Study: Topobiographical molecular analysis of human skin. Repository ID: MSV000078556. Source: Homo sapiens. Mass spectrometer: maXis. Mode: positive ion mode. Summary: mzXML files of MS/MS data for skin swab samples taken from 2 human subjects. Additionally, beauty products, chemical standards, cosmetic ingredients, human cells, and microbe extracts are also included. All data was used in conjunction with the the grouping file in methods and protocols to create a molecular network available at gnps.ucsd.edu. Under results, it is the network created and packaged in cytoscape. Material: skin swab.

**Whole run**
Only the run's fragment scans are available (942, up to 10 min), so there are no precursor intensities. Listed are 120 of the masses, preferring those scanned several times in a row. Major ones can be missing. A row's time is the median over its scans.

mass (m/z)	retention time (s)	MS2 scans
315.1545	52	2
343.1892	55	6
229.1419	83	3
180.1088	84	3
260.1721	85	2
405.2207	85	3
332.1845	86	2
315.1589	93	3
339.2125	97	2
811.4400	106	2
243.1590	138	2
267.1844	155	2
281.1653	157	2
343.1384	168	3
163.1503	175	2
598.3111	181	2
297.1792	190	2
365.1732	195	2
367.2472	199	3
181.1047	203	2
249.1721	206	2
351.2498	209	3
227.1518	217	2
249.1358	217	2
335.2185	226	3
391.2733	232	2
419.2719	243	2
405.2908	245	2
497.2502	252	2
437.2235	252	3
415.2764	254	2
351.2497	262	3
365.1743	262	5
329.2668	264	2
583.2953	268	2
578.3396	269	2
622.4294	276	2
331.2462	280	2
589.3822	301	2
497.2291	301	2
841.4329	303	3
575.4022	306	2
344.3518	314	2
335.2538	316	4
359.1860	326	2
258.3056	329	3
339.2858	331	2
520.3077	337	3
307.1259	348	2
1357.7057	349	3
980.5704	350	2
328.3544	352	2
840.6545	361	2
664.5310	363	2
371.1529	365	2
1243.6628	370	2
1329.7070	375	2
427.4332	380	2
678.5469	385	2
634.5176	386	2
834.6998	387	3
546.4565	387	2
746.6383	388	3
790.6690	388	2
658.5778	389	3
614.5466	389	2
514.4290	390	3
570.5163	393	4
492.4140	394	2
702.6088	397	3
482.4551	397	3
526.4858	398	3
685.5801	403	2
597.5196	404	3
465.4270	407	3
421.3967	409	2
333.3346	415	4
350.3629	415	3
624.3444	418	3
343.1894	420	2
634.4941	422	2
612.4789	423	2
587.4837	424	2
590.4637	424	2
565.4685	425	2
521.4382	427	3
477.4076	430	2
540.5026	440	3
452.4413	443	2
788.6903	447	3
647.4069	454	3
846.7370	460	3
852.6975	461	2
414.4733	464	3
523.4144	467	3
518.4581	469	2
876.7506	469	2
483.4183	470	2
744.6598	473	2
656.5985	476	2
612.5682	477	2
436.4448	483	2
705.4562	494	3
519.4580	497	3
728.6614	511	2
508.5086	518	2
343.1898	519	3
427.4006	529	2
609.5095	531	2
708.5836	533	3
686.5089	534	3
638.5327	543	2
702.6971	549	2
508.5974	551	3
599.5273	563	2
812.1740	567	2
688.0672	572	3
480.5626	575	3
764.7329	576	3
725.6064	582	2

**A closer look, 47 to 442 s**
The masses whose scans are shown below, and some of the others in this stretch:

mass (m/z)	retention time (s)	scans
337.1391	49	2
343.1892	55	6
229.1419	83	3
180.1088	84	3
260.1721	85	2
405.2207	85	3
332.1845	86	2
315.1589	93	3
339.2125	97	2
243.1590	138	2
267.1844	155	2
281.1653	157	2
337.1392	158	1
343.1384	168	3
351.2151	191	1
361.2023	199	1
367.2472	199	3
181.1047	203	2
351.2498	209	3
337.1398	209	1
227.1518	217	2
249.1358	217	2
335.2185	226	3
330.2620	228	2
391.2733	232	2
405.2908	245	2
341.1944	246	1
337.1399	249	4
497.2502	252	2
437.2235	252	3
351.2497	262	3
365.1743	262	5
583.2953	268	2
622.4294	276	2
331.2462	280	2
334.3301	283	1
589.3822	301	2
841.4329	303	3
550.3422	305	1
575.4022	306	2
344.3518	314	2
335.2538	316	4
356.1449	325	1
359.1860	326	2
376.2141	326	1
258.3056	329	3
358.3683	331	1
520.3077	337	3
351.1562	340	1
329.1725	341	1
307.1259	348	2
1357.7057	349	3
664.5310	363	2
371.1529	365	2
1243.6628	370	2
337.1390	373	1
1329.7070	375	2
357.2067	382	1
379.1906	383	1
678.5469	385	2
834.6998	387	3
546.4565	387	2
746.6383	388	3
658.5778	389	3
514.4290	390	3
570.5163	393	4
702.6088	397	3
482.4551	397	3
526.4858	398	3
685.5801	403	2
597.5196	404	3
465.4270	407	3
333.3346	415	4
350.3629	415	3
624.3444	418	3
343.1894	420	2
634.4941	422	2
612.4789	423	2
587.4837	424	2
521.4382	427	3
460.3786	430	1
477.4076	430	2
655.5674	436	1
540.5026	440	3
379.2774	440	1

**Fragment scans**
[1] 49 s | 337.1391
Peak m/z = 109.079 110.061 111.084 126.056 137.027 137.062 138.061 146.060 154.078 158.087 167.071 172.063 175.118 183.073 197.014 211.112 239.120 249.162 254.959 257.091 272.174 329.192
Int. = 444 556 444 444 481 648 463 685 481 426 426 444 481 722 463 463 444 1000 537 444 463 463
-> Best ion formula, uncertain: C19H22NaO4+. Another ion of the same compound would help confirm this.

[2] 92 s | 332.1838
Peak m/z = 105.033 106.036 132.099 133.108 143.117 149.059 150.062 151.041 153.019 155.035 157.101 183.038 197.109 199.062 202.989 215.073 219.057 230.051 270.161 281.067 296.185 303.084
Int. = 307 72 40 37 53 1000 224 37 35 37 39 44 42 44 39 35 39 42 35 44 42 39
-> Best ion formula, uncertain: C19H26NO4+. A better scan would help confirm this.
Peak assignments:
  105.033 C7H5O+
  149.059 C9H9O2+

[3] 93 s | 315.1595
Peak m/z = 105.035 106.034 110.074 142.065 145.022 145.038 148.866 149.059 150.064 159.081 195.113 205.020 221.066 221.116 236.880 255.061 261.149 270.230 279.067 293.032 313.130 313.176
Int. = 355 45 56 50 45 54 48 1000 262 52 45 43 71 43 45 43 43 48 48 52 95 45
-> Best ion formula, uncertain: C19H23O4+. A better scan would help confirm this.
Ranked candidates for C19H22O4 [M+H]+:
  2-(4-butoxyphenoxy)ethyl benzoate, CCCCOc1ccc(OCCOC(=O)c2ccccc2)cc1 (0.09)
  2-[1-(4-ethylphenoxy)ethoxy]ethyl benzoate, CCc1ccc(OC(C)OCCOC(=O)c2ccccc2)cc1 (0.03)
  2-[2-(1-phenylethoxy)ethoxy]ethyl benzoate, CC(OCCOCCOC(=O)c1ccccc1)c1ccccc1 (0.03)
  other (0.85)
Peak assignments:
  105.035 C7H5O+
  149.059 C9H9O2+
  159.081 C11H11O+
  221.116 C13H17O3+
  261.149 C16H21O3+

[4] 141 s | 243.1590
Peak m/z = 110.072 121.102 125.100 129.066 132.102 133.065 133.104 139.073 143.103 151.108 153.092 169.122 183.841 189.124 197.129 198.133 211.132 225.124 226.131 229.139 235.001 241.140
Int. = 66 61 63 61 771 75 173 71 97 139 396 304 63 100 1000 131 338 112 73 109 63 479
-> Best ion formula, uncertain: C13H23O4+. Another ion of the same compound would help confirm this. Much of the strong signal is not assigned to this ion.

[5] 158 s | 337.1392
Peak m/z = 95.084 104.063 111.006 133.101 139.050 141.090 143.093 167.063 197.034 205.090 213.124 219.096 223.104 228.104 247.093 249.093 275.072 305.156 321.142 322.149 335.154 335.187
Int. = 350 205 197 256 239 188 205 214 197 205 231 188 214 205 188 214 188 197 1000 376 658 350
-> Ion formula C19H22NaO4+; adduct and structure open. Another ion of the same compound would help confirm this.

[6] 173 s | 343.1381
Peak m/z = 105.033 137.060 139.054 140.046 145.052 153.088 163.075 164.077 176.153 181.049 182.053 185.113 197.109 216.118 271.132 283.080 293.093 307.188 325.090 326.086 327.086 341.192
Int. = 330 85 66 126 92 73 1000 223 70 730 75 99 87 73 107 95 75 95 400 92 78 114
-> Best ion formula, uncertain: C17H19N4O4+. A better scan would help confirm this.
Peak assignments:
  105.033 C7H5O+
  137.060 C8H9O2+
  139.054 C11H7+
  163.075 C10H11O2+
  283.080 C14H11N4O3+

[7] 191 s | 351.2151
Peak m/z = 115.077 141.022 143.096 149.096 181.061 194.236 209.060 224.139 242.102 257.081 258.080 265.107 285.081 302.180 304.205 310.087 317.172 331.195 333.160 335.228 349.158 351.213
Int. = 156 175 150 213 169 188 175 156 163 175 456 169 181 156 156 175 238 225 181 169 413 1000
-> Best ion formula, uncertain: C20H31O5+. A better scan would help confirm this.

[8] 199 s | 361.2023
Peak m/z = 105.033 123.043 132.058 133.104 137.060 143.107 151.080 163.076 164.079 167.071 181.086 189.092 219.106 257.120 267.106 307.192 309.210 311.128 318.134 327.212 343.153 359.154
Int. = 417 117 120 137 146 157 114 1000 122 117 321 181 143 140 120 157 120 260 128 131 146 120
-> Best ion formula, uncertain: C21H29O5+.
Peak assignments:
  105.033 C7H5O+
  123.043 C7H7O2+
  137.060 C8H9O2+
  143.107 C8H15O2+
  163.076 C10H11O2+
  181.086 C10H13O3+
  189.092 C12H13O2+
  307.192 C18H27O4+

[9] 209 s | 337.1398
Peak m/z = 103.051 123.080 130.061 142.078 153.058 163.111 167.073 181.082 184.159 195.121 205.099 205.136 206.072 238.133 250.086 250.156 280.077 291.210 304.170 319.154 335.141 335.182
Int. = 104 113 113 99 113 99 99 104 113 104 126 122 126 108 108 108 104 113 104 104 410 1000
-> Best ion formula, uncertain: C19H22NaO4+. Another ion of the same compound would help confirm this.

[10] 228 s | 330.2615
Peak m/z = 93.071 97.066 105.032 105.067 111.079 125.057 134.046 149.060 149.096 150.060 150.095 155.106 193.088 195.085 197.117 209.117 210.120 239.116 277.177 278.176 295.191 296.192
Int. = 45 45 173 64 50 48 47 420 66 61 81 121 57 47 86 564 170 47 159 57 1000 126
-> Best ion formula, uncertain: C18H36NO4+. A better scan would help confirm this. Much of the strong signal is not assigned to this ion.

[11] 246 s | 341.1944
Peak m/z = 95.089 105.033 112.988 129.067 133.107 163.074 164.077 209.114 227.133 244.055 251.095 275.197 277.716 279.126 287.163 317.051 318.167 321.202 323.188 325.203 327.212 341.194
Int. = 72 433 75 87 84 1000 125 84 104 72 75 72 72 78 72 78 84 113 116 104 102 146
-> C16H30NaO6+; most likely C16H30O6 as [M+Na]+. No structure assigned. Another ion of the same compound would help confirm this.
Peak assignments:
  105.033 C7H5O+
  112.988 C4HO4+
  163.074 C10H11O2+
  209.114 C10H18NaO3+
  341.194 C16H30NaO6+ (precursor)

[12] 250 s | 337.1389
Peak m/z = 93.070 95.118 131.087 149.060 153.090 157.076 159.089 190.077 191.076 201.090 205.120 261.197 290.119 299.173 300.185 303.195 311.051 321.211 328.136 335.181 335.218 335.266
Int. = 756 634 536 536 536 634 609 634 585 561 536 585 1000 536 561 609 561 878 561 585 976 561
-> Best ion formula, uncertain: C19H22NaO4+. Another ion of the same compound would help confirm this.

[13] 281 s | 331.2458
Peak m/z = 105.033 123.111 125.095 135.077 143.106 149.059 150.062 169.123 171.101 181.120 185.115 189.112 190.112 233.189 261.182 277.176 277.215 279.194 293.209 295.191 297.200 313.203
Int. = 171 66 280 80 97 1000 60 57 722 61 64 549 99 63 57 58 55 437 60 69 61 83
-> Tentatively 9-(9-hydroxynonoxy)-9-oxononanoic acid, O=C(O)CCCCCCCC(=O)OCCCCCCCCCO (C18H34O5, [M+H]+). A better scan would help confirm this.
Ranked candidates for C18H34O5 [M+H]+:
  9-(9-hydroxynonoxy)-9-oxononanoic acid, O=C(O)CCCCCCCC(=O)OCCCCCCCCCO (0.58)
  other (0.42)
Peak assignments:
  105.033 C7H5O+
  125.095 C8H13O+
  143.106 C8H15O2+
  149.059 C9H9O2+
  169.123 C10H17O2+
  171.101 C9H15O3+
  181.120 C11H17O2+
  185.115 C10H17O3+
  189.112 C9H17O4+
  233.189 C16H25O+
  261.182 C17H25O2+
  277.215 C18H29O2+
  279.194 C17H27O3+

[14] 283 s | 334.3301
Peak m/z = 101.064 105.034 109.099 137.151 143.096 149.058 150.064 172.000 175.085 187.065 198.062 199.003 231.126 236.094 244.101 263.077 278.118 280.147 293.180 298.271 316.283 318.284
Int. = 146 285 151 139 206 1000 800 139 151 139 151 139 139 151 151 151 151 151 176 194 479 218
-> Best ion formula, uncertain: C19H44NO3+. Another ion of the same compound would help confirm this. Much of the strong signal is not assigned to this ion.

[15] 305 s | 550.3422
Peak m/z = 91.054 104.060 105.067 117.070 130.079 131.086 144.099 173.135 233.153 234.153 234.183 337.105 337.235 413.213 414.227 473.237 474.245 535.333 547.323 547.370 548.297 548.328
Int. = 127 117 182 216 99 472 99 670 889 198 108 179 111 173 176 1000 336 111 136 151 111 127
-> Best ion formula, uncertain: C23H52NO13+. The call may need more than this one scan.

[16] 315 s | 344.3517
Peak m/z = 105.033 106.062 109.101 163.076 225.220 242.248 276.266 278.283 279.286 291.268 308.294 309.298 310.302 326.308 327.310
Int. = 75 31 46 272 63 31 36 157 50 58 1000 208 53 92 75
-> Best ion formula, uncertain: C21H46NO2+. A better scan would help confirm this. Much of the strong signal is not assigned to this ion.

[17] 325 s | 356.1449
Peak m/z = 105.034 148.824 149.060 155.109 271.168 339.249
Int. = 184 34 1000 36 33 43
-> Best ion formula, uncertain: C20H22NO5+. A better scan would help confirm this.
Peak assignments:
  105.034 C7H5O+
  149.060 C9H9O2+

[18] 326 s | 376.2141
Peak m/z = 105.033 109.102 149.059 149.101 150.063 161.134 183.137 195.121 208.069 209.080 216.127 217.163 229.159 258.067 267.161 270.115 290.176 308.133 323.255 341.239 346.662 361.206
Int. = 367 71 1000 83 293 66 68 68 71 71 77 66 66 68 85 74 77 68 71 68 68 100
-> Best ion formula, uncertain: C21H30NO5+.
Peak assignments:
  105.033 C7H5O+
  109.102 C8H13+
  149.059 C9H9O2+
  183.137 C11H19O2+
  195.121 C8H19O5+
  209.080 C11H13O4+
  229.159 C16H21O+
  290.176 C17H24NO3+

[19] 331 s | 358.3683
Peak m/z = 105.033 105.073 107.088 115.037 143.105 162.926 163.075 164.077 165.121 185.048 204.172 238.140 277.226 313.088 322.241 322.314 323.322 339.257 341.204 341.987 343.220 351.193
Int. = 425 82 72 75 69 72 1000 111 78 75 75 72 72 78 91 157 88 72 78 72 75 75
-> Best ion formula, uncertain: C22H48NO2+. The call may need more than this one scan.

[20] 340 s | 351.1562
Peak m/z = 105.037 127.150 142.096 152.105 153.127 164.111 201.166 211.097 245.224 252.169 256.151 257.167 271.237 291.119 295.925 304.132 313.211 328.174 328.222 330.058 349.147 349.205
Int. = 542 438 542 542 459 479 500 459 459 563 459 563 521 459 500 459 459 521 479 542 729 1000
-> Best ion formula, uncertain: C20H24NaO4+. Another ion of the same compound would help confirm this.

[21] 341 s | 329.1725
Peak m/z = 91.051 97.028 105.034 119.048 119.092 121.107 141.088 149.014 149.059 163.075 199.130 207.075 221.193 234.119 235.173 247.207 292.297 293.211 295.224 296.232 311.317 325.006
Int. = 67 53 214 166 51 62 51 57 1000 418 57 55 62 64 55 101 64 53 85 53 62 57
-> Best ion formula, uncertain: C20H25O4+. A better scan would help confirm this.
Peak assignments:
  97.028 C5H5O2+
  105.034 C7H5O+
  119.048 C8H7O+
  149.059 C9H9O2+
  163.075 C10H11O2+
  199.130 C11H19O3+

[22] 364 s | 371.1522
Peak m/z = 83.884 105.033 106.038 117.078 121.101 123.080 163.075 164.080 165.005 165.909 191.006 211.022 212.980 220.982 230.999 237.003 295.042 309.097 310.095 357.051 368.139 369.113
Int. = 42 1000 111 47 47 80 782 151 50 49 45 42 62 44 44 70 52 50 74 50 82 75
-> Best ion formula, uncertain: C21H23O6+. A better scan would help confirm this.
Peak assignments:
  105.033 C7H5O+
  121.101 C9H13+
  123.080 C8H11O+
  163.075 C10H11O2+
  211.022 C9H7O6+

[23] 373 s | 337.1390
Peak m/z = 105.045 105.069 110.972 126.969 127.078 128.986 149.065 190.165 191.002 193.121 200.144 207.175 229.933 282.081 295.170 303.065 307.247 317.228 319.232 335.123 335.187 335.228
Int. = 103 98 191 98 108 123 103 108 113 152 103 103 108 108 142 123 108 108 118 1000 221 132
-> Best ion formula, uncertain: C19H22NaO4+. Another ion of the same compound would help confirm this.

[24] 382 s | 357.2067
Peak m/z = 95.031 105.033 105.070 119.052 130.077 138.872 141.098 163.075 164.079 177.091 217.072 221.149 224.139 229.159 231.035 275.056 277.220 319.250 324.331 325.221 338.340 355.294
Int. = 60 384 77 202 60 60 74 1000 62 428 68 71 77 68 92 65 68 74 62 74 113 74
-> Best ion formula, uncertain: C22H29O4+.
Peak assignments:
  105.033 C7H5O+
  105.070 C8H9+
  163.075 C10H11O2+
  177.091 C11H13O2+
  229.159 C16H21O+

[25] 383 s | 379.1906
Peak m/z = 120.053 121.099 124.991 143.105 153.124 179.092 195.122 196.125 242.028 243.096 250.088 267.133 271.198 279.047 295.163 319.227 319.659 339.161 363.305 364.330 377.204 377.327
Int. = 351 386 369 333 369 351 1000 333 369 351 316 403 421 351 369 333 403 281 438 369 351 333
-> Best ion formula, uncertain: C22H28NaO4+. Another ion of the same compound would help confirm this.

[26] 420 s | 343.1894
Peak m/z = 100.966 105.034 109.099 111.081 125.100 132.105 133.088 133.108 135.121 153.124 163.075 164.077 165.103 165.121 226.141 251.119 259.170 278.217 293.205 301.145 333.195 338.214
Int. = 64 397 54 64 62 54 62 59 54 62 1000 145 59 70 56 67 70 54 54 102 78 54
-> Best ion formula, uncertain: C21H27O4+.
Peak assignments:
  105.034 C7H5O+
  109.099 C8H13+
  111.081 C7H11O+
  163.075 C10H11O2+
  259.170 C17H23O2+
  301.145 C18H21O4+

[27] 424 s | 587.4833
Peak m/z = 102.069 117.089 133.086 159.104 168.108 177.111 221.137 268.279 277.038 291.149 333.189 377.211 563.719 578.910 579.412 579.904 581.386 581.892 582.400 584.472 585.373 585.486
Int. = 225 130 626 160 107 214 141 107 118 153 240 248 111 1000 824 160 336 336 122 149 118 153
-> Best ion formula, uncertain: C34H67O7+. A better scan would help confirm this.

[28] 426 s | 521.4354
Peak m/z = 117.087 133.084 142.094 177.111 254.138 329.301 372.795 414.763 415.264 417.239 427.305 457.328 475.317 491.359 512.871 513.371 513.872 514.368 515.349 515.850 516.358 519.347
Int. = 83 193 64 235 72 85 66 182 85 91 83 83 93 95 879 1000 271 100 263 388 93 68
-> Best ion formula, uncertain: C29H61O7+.

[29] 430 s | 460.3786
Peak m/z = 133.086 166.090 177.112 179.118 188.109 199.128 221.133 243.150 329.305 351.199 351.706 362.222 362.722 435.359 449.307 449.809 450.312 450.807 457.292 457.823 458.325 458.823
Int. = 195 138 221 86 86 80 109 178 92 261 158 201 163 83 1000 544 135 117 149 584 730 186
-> Best ion formula, uncertain: C27H51NNaO3+. Another ion of the same compound would help confirm this. Much of the strong signal is not assigned to this ion.

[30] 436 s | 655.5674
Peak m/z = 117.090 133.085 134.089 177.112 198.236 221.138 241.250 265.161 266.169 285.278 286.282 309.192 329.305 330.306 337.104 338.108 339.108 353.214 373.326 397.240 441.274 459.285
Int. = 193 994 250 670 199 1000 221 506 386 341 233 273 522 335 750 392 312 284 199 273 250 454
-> Best ion formula, uncertain: C38H75N2O6+. The call may need more than this one scan.
Peak assignments:
  117.090 C6H13O2+
  241.250 C16H33O+
  265.161 C12H25O6+
  285.278 C18H37O2+
  329.305 C20H41O3+
  373.326 C22H45O4+

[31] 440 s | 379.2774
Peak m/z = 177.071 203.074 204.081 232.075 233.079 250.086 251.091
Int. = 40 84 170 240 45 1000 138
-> Best ion formula, uncertain: C21H40NaO4+. Another ion of the same compound would help confirm this. Much of the strong signal is not assigned to this ion.

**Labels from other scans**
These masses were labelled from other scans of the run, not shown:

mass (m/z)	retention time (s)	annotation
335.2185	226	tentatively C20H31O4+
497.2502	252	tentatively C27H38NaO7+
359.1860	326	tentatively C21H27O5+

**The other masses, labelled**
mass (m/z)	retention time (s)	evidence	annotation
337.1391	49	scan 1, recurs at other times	tentatively C19H22NaO4+ (perhaps background, or a peak's tail)
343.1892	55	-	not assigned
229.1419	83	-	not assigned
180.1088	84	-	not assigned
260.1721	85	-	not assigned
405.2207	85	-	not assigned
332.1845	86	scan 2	tentatively C19H26NO4+
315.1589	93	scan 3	tentatively C19H23O4+
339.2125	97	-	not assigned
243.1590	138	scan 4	tentatively C13H23O4+ (the spectrum may be mixed)
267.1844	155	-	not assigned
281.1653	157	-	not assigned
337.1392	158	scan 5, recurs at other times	probably C19H22NaO4+ (perhaps background, or a peak's tail)
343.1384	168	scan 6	tentatively C17H19N4O4+
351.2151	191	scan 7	tentatively C20H31O5+
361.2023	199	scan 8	tentatively C21H29O5+
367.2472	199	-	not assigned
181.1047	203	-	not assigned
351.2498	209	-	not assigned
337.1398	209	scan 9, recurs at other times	tentatively C19H22NaO4+ (perhaps background, or a peak's tail)
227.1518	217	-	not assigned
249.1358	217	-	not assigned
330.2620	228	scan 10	tentatively C18H36NO4+ (the spectrum may be mixed)
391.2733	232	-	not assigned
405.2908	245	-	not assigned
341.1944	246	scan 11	probably C16H30O6 [M+Na]+
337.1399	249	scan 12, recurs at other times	tentatively C19H22NaO4+ (perhaps background, or a peak's tail)
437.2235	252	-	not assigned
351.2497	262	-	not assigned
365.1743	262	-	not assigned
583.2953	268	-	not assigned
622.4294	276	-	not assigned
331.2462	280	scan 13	tentatively 9-(9-hydroxynonoxy)-9-oxononanoic acid, C18H34O5 [M+H]+
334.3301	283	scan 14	tentatively C19H44NO3+ (the spectrum may be mixed)
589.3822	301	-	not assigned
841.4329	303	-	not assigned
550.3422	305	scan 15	tentatively C23H52NO13+
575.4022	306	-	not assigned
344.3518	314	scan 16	tentatively C21H46NO2+ (the spectrum may be mixed)
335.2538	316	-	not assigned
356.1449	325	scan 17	tentatively C20H22NO5+
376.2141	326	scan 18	tentatively C21H30NO5+
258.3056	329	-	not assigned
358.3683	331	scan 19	tentatively C22H48NO2+
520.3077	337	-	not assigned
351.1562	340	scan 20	tentatively C20H24NaO4+
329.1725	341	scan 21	tentatively C20H25O4+
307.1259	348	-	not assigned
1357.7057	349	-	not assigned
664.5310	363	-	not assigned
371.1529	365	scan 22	tentatively C21H23O6+
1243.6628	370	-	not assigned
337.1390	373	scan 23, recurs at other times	tentatively C19H22NaO4+ (perhaps background, or a peak's tail)
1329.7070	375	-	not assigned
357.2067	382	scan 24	tentatively C22H29O4+
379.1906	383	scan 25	tentatively C22H28NaO4+
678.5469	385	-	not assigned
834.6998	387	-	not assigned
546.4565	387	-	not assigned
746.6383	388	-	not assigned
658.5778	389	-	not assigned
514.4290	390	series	probably an ethoxylated polymer, one of a series 44.026 Da apart in neutral mass
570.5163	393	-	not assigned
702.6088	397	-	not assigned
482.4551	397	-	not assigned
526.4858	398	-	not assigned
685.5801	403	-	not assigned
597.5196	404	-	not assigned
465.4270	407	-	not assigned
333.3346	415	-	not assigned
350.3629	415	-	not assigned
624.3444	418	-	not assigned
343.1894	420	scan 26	tentatively C21H27O4+
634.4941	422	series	probably an ethoxylated polymer, one of a series 44.026 Da apart in neutral mass
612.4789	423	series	probably an ethoxylated polymer, one of a series 44.026 Da apart in neutral mass
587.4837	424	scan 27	tentatively C34H67O7+, in a PEG-type series, so probably a contaminant
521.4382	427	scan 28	tentatively C29H61O7+, in a PEG-type series, so probably a contaminant
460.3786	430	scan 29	tentatively C27H51NNaO3+ (the spectrum may be mixed)
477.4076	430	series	probably an ethoxylated polymer, one of a series 44.026 Da apart in neutral mass
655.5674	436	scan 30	tentatively C38H75N2O6+
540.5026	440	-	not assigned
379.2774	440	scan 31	tentatively C21H40NaO4+ (the spectrum may be mixed)